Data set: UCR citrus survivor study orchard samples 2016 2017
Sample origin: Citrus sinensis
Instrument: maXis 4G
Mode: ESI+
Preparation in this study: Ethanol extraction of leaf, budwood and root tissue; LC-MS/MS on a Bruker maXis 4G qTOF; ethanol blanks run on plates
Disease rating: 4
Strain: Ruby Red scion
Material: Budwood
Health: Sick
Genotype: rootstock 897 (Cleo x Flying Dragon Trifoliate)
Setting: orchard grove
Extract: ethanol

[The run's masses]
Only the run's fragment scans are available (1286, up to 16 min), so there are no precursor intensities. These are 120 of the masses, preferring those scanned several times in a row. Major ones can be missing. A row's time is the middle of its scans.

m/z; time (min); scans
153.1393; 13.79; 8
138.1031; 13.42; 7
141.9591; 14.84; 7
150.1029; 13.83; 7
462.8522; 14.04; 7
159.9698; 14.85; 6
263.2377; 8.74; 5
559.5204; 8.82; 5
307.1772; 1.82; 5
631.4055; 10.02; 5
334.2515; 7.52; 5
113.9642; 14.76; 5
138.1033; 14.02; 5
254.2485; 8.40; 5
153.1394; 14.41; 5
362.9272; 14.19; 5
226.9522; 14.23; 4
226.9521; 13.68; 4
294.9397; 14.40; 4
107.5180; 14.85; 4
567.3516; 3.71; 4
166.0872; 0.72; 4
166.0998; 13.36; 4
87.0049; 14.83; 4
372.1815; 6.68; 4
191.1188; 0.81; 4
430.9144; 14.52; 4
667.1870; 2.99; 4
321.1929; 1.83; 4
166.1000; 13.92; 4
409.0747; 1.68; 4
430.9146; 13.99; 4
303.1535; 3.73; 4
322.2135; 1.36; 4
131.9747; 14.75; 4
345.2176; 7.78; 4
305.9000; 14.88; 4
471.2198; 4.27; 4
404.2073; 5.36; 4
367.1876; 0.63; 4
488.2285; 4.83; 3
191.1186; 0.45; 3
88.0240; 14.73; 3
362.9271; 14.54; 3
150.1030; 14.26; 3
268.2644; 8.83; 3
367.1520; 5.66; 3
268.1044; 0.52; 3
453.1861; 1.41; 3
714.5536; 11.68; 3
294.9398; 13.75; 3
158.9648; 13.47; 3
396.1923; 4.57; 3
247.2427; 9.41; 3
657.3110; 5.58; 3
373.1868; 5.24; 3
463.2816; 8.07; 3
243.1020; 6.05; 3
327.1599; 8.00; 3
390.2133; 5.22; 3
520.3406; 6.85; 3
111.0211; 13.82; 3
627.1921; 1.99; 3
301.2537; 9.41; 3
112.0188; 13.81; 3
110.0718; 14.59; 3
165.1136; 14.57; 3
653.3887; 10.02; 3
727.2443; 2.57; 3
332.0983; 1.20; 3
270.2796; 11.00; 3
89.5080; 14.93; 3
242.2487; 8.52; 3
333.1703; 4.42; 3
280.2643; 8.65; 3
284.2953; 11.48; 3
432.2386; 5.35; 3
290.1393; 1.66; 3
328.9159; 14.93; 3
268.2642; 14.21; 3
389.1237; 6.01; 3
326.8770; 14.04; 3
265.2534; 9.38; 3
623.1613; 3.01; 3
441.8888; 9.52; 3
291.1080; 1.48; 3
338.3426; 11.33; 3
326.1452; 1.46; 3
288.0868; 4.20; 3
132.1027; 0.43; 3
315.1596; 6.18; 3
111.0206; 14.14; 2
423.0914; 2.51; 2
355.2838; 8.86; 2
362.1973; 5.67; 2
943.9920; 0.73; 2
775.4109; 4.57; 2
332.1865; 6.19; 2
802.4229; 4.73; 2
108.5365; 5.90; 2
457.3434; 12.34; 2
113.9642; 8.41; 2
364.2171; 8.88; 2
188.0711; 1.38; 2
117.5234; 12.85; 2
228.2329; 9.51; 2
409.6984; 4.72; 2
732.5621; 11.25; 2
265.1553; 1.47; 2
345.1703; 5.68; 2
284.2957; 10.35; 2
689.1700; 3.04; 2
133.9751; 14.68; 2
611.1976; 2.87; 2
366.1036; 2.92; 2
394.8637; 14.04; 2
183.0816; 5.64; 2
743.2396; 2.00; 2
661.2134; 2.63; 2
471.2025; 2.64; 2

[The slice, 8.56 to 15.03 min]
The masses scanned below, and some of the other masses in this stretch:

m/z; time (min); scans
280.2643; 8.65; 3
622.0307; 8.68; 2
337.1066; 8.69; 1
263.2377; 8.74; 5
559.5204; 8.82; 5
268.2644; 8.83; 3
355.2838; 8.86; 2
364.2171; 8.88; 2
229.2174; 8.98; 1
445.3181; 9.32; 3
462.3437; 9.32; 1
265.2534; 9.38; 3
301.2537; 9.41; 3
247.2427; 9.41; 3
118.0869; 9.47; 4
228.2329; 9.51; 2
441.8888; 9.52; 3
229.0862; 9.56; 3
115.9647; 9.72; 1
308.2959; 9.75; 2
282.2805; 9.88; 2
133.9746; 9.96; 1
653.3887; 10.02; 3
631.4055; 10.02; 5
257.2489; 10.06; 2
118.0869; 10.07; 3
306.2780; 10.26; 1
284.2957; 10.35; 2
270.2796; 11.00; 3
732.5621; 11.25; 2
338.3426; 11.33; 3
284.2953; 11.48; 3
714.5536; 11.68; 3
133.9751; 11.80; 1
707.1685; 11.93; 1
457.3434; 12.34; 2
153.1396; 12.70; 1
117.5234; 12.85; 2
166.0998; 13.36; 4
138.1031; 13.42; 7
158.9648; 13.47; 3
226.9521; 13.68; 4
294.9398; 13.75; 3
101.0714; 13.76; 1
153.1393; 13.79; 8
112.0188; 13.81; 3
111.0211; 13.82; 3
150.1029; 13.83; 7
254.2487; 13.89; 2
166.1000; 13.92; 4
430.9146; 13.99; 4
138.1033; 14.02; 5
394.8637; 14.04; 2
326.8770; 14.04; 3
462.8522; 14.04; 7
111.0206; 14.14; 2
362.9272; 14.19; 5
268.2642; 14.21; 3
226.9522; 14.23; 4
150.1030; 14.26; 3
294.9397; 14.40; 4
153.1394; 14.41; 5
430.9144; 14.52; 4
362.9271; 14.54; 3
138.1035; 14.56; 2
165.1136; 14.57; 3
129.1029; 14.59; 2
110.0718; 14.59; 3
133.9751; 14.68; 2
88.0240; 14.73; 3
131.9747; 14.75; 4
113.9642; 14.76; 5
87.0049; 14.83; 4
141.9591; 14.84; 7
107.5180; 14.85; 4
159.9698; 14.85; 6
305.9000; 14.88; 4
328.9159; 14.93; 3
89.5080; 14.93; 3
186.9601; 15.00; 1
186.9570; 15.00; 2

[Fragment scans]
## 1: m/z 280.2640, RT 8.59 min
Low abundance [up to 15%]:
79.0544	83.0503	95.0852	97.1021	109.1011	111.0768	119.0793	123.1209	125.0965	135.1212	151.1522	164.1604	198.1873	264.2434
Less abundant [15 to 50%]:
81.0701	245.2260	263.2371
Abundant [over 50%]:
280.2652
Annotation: Ion formula C18H34NO+; adduct and structure open. Estimated probability 0.94.
Peaks:
m/z 79.0544 C6H7+
m/z 81.0701 C6H9+ (C12H25NO lost)
m/z 83.0503 C5H7O+ (C13H27N lost)
m/z 95.0852 C7H11+ (C11H23NO lost)
m/z 97.1021 C7H13+ (C11H21NO lost)
m/z 109.1011 C8H13+ (C10H21NO lost)
m/z 125.0965 C8H13O+ (C10H21N lost)
m/z 245.2260 C18H29+ (H2O + NH3 lost)
m/z 263.2371 C18H31O+ (NH3 lost)
m/z 280.2652 C18H34NO+ precursor

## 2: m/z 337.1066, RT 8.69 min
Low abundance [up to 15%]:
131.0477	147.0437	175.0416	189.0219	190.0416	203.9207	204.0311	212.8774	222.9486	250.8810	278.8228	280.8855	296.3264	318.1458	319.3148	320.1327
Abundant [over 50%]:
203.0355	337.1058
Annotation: Ion formula probably C20H17O5+.

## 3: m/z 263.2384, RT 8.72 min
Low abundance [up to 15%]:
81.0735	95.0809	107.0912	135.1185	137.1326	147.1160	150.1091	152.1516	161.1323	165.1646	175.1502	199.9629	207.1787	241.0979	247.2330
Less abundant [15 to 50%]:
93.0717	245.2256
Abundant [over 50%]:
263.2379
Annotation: Ion formula probably C18H31O+.

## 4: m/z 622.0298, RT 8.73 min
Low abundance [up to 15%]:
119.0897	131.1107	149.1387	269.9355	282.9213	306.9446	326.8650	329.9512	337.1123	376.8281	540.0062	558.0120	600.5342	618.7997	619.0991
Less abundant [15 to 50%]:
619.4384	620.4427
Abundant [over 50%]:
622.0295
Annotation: Losses from the precursor: CH2O2 + H2O to 558.0120. Small ions: 149.1387 C5H17N4O+.

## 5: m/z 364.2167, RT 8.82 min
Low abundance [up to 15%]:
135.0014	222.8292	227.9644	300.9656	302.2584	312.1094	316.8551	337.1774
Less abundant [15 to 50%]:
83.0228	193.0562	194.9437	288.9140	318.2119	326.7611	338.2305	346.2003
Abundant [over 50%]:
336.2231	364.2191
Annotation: Losses from the precursor: CO to 336.2231, CH2O2 to 318.2119. Small ions: 83.0228 C3H3N2O+.

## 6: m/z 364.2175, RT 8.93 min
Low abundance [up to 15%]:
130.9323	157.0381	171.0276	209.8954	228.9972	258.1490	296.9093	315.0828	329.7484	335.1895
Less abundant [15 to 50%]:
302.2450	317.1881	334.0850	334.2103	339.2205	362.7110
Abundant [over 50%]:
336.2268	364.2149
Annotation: No annotation.

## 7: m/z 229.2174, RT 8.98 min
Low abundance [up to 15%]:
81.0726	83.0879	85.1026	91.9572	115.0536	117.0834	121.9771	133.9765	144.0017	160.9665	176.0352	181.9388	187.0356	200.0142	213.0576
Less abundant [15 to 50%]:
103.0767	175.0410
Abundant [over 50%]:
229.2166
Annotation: Ion formula probably C14H29O2+. A better scan would help confirm this.

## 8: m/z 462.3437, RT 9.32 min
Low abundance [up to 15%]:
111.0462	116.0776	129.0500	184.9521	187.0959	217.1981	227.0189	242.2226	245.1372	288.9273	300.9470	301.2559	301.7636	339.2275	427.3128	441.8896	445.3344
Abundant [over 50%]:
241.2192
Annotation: Ion formula probably C24H48NO7+. Much of the strong signal is not assigned to this ion.

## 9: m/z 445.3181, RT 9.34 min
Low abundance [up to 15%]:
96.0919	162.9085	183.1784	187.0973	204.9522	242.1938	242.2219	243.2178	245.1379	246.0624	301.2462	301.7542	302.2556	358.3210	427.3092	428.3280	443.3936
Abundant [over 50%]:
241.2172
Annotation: Losses from the precursor: H2O to 427.3092. Formula candidates: C25H41N4O3+, score 0.44.

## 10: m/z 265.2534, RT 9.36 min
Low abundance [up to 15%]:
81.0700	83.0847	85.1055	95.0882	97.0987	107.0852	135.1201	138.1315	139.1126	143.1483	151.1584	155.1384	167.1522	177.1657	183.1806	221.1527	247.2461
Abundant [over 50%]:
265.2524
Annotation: Probably FA 18:1, C18H34O2, as [M+H-H2O]+.

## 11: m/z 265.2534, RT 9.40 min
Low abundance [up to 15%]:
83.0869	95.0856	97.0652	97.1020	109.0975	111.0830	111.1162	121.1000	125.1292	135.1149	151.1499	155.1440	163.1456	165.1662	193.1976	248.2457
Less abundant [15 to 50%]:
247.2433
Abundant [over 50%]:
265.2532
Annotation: C18H33O+; most likely C18H34O2 as [M+H-H2O]+. No structure assigned. Estimated probability 0.89.
Peaks:
m/z 95.0856 C7H11+ (C11H22O lost)
m/z 97.0652 C6H9O+ (C12H24 lost)
m/z 97.1020 C7H13+ (C11H20O lost)
m/z 111.1162 C8H15+ (C10H18O lost)
m/z 121.1000 C9H13+ (C9H20O lost)
m/z 155.1440 C10H19O+ (C8H14 lost)
m/z 247.2433 C18H31+ (H2O lost)
m/z 265.2532 C18H33O+ precursor

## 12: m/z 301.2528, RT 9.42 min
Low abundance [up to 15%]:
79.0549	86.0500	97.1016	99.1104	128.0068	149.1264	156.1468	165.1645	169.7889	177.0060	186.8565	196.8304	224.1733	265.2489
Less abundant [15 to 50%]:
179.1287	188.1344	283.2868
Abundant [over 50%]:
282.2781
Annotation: Small ions: 165.1645 C12H21+, 97.1016 C7H13+, 79.0549 C6H7+.

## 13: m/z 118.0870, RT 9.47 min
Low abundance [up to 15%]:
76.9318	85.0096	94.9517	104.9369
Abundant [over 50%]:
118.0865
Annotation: Ion formula probably C5H12NO2+. A better scan would help confirm this.

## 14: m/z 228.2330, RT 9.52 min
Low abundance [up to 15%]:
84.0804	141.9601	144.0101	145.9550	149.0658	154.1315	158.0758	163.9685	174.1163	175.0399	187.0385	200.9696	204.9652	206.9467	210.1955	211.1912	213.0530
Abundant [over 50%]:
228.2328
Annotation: Ion formula probably C14H30NO+. A better scan would help confirm this.

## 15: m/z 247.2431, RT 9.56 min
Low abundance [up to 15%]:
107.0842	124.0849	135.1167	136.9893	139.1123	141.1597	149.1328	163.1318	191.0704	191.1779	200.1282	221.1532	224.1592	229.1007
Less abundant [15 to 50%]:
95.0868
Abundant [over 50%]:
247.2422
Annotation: Elutes with scan 10, and the two masses fit one molecule, C18H34O2, as [M+H-H2O]+ there and [M+H-2H2O]+ here. That would make the ion C18H31+.

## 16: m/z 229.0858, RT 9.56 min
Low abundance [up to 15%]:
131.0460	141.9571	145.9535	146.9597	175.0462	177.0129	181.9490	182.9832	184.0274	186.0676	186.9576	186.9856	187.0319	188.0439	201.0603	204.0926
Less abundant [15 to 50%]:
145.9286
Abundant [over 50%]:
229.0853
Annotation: Ion formula C14H13O3+; adduct and structure open. A better scan would help confirm this.

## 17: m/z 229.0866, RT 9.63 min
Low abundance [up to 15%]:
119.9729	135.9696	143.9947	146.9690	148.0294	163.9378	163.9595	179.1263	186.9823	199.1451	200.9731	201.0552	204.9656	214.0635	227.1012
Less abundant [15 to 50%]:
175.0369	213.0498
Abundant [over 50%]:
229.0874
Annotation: Ion formula probably C14H13O3+.

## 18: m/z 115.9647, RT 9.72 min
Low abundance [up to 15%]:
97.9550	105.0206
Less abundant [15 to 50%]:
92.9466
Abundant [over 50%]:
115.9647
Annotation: Reads as inorganic or metal-containing ion. A better scan would help confirm this. Estimated probability 0.76.

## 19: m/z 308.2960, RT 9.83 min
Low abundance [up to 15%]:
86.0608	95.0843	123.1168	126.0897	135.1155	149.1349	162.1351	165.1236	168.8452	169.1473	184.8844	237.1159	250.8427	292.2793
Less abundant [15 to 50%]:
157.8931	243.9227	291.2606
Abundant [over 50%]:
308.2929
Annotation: Ion formula C20H38NO+; adduct and structure open. A better scan would help confirm this. Much of the strong signal is not assigned to this ion.

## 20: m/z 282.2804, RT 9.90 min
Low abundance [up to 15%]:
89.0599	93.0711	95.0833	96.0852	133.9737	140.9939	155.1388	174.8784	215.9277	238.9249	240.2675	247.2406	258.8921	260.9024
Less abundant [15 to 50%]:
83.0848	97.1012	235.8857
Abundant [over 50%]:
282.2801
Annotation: Ion formula probably C18H36NO+.

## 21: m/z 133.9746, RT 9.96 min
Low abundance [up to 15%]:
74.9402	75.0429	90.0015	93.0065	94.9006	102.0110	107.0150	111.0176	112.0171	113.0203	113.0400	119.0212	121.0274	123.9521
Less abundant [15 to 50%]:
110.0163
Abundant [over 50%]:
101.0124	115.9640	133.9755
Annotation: Losses from the precursor: H2O to 115.9640.

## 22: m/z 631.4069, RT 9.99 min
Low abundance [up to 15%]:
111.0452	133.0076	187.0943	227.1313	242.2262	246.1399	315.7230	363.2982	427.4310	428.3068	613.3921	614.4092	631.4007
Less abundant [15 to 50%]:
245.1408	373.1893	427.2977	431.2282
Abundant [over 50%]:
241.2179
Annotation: C33H59O11+; most likely C33H58O11 as [M+H]+. No structure assigned. Another ion of the same compound would help confirm this. Estimated probability 0.78.
Peaks:
m/z 111.0452 C6H7O2+
m/z 241.2179 C15H29O2+
m/z 431.2282 C21H35O9+
m/z 613.3921 C33H57O10+ (H2O lost)
m/z 631.4007 C33H59O11+ precursor

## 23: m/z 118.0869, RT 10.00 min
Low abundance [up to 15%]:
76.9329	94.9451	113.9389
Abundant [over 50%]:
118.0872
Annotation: Ion formula probably C5H12NO2+.

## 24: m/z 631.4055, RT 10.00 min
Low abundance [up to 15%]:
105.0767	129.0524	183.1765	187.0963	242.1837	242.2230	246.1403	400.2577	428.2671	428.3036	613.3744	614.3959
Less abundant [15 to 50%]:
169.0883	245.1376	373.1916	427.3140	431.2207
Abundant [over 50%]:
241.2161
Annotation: C33H59O11+; most likely C33H58O11 as [M+H]+. No structure assigned. Another ion of the same compound would help confirm this. Estimated probability 0.72.
Peaks:
m/z 187.0963 C9H15O4+
m/z 241.2161 C15H29O2+
m/z 245.1376 C12H21O5+

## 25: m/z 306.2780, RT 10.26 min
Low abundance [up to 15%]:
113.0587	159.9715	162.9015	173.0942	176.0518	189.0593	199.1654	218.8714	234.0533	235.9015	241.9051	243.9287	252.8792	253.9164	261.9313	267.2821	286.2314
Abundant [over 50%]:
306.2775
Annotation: Ion formula probably C18H37NNaO+. Another ion of the same compound would help confirm this.

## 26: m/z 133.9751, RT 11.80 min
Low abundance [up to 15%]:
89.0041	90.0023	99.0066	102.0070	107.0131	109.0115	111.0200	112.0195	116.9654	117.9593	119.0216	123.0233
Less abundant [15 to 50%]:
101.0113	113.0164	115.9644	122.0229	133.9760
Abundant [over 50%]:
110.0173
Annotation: Reads as inorganic or metal-containing ion. A better scan would help confirm this. Estimated probability 0.77.

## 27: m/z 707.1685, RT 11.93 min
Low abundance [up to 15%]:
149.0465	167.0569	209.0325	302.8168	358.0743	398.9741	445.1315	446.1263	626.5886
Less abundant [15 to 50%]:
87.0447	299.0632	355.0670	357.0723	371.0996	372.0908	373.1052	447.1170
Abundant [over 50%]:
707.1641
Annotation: Small ions: 87.0447 C4H7O2+.

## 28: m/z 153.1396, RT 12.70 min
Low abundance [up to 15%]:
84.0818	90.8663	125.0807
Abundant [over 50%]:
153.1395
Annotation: Ion formula probably C9H17N2+. A better scan would help confirm this.

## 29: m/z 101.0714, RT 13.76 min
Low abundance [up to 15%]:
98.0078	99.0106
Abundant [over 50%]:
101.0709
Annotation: Ion formula probably C4H9N2O+.

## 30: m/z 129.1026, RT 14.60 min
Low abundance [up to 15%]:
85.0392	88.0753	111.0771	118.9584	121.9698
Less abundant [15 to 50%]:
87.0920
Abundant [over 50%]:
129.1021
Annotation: C6H13N2O+; most likely C6H12N2O as [M+H]+. No structure assigned. Estimated probability 0.95.
Structure candidates for C6H12N2O [M+H]+, most likely first:
1-Acetylpiperazine, CC(=O)N1CCNCC1 0.11
something else 0.89
Peaks:
m/z 85.0392 C3H5N2O+ (C3H8 lost)
m/z 87.0920 C4H11N2+ (C2H2O lost)
m/z 88.0753 C4H10NO+ (C2H3N lost)
m/z 129.1021 C6H13N2O+ precursor

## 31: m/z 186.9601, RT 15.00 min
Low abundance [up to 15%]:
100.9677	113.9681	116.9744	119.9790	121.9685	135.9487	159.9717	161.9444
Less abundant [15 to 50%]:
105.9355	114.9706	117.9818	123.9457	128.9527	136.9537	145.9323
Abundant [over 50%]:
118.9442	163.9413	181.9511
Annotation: Reads as inorganic or metal-containing ion. Estimated probability 0.80.

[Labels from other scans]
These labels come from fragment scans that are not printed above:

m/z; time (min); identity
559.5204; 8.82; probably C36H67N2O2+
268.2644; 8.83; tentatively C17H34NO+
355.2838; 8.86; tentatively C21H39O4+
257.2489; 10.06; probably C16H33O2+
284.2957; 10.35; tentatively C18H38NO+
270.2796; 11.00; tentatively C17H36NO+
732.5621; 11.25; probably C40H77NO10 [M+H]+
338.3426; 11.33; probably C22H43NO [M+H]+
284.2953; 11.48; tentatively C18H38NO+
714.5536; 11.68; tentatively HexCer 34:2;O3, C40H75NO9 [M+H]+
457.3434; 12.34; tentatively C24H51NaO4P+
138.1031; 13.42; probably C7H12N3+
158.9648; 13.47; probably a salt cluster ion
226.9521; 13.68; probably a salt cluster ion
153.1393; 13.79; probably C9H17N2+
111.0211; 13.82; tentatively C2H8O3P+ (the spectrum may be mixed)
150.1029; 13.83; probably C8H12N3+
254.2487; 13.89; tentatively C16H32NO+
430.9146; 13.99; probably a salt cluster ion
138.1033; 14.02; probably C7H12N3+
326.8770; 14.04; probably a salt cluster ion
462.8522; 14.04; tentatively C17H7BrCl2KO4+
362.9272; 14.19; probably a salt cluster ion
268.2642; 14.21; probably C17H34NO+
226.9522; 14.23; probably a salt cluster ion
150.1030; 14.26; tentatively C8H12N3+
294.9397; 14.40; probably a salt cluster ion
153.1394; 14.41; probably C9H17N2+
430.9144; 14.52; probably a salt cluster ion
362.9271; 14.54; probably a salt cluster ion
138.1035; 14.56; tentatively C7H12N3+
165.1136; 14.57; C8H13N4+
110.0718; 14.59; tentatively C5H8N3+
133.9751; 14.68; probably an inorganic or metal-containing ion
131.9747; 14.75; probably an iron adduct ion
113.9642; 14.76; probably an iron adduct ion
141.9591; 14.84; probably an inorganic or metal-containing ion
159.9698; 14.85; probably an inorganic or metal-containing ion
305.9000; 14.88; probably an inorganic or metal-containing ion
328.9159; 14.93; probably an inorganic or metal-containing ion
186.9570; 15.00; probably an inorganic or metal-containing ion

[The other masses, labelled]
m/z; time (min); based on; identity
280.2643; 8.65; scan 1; C18H34NO+
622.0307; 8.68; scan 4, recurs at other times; not assigned (perhaps background, or a peak's tail)
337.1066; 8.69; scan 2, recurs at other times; tentatively C20H17O5+ (perhaps background, or a peak's tail)
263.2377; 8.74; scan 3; tentatively C18H31O+
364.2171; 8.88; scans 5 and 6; not assigned
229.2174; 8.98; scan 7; tentatively C14H29O2+
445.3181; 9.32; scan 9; not assigned
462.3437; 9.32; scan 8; tentatively C24H48NO7+ (the spectrum may be mixed)
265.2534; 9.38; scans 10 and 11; likely FA 18:1, C18H34O2 [M+H-H2O]+
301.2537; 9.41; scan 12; not assigned
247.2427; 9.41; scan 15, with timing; probably [M+H-2H2O]+ of the molecule that gives 265.2534 (likely FA 18:1)
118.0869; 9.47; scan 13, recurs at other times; tentatively C5H12NO2+ (perhaps background, or a peak's tail)
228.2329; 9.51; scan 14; tentatively C14H30NO+
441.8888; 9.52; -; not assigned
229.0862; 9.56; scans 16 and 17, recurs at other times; probably C14H13O3+ (perhaps background, or a peak's tail)
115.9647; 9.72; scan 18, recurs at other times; probably an inorganic or metal-containing ion (perhaps background, or a peak's tail)
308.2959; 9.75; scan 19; probably C20H38NO+ (the spectrum may be mixed)
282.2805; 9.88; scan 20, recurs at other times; tentatively C18H36NO+ (perhaps background, or a peak's tail)
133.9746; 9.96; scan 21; not assigned
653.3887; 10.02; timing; probably [M+Na]+ of the molecule that gives 631.4055 (C33H58O11)
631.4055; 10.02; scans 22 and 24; probably C33H58O11 [M+H]+
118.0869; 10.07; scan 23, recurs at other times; tentatively C5H12NO2+ (perhaps background, or a peak's tail)
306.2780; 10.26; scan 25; tentatively C18H37NNaO+
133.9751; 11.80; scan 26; probably an inorganic or metal-containing ion
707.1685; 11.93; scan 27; not assigned
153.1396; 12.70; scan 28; tentatively C9H17N2+
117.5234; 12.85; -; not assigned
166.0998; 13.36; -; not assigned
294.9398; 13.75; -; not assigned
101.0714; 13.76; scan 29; tentatively C4H9N2O+
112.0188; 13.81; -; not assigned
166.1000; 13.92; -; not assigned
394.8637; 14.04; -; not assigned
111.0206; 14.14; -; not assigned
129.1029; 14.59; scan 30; probably C6H12N2O [M+H]+
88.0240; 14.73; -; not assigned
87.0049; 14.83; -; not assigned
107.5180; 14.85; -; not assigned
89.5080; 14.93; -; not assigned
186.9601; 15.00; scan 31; probably an inorganic or metal-containing ion

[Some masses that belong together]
- At 9.38 min, 2 masses probably come from one molecule, likely FA 18:1 (C18H34O2): 265.2534 [M+H-H2O]+ and 247.2427 [M+H-2H2O]+.
- At 10.02 min, 2 masses probably come from one molecule, C33H58O11: 631.4055 [M+H]+ and 653.3887 [M+Na]+.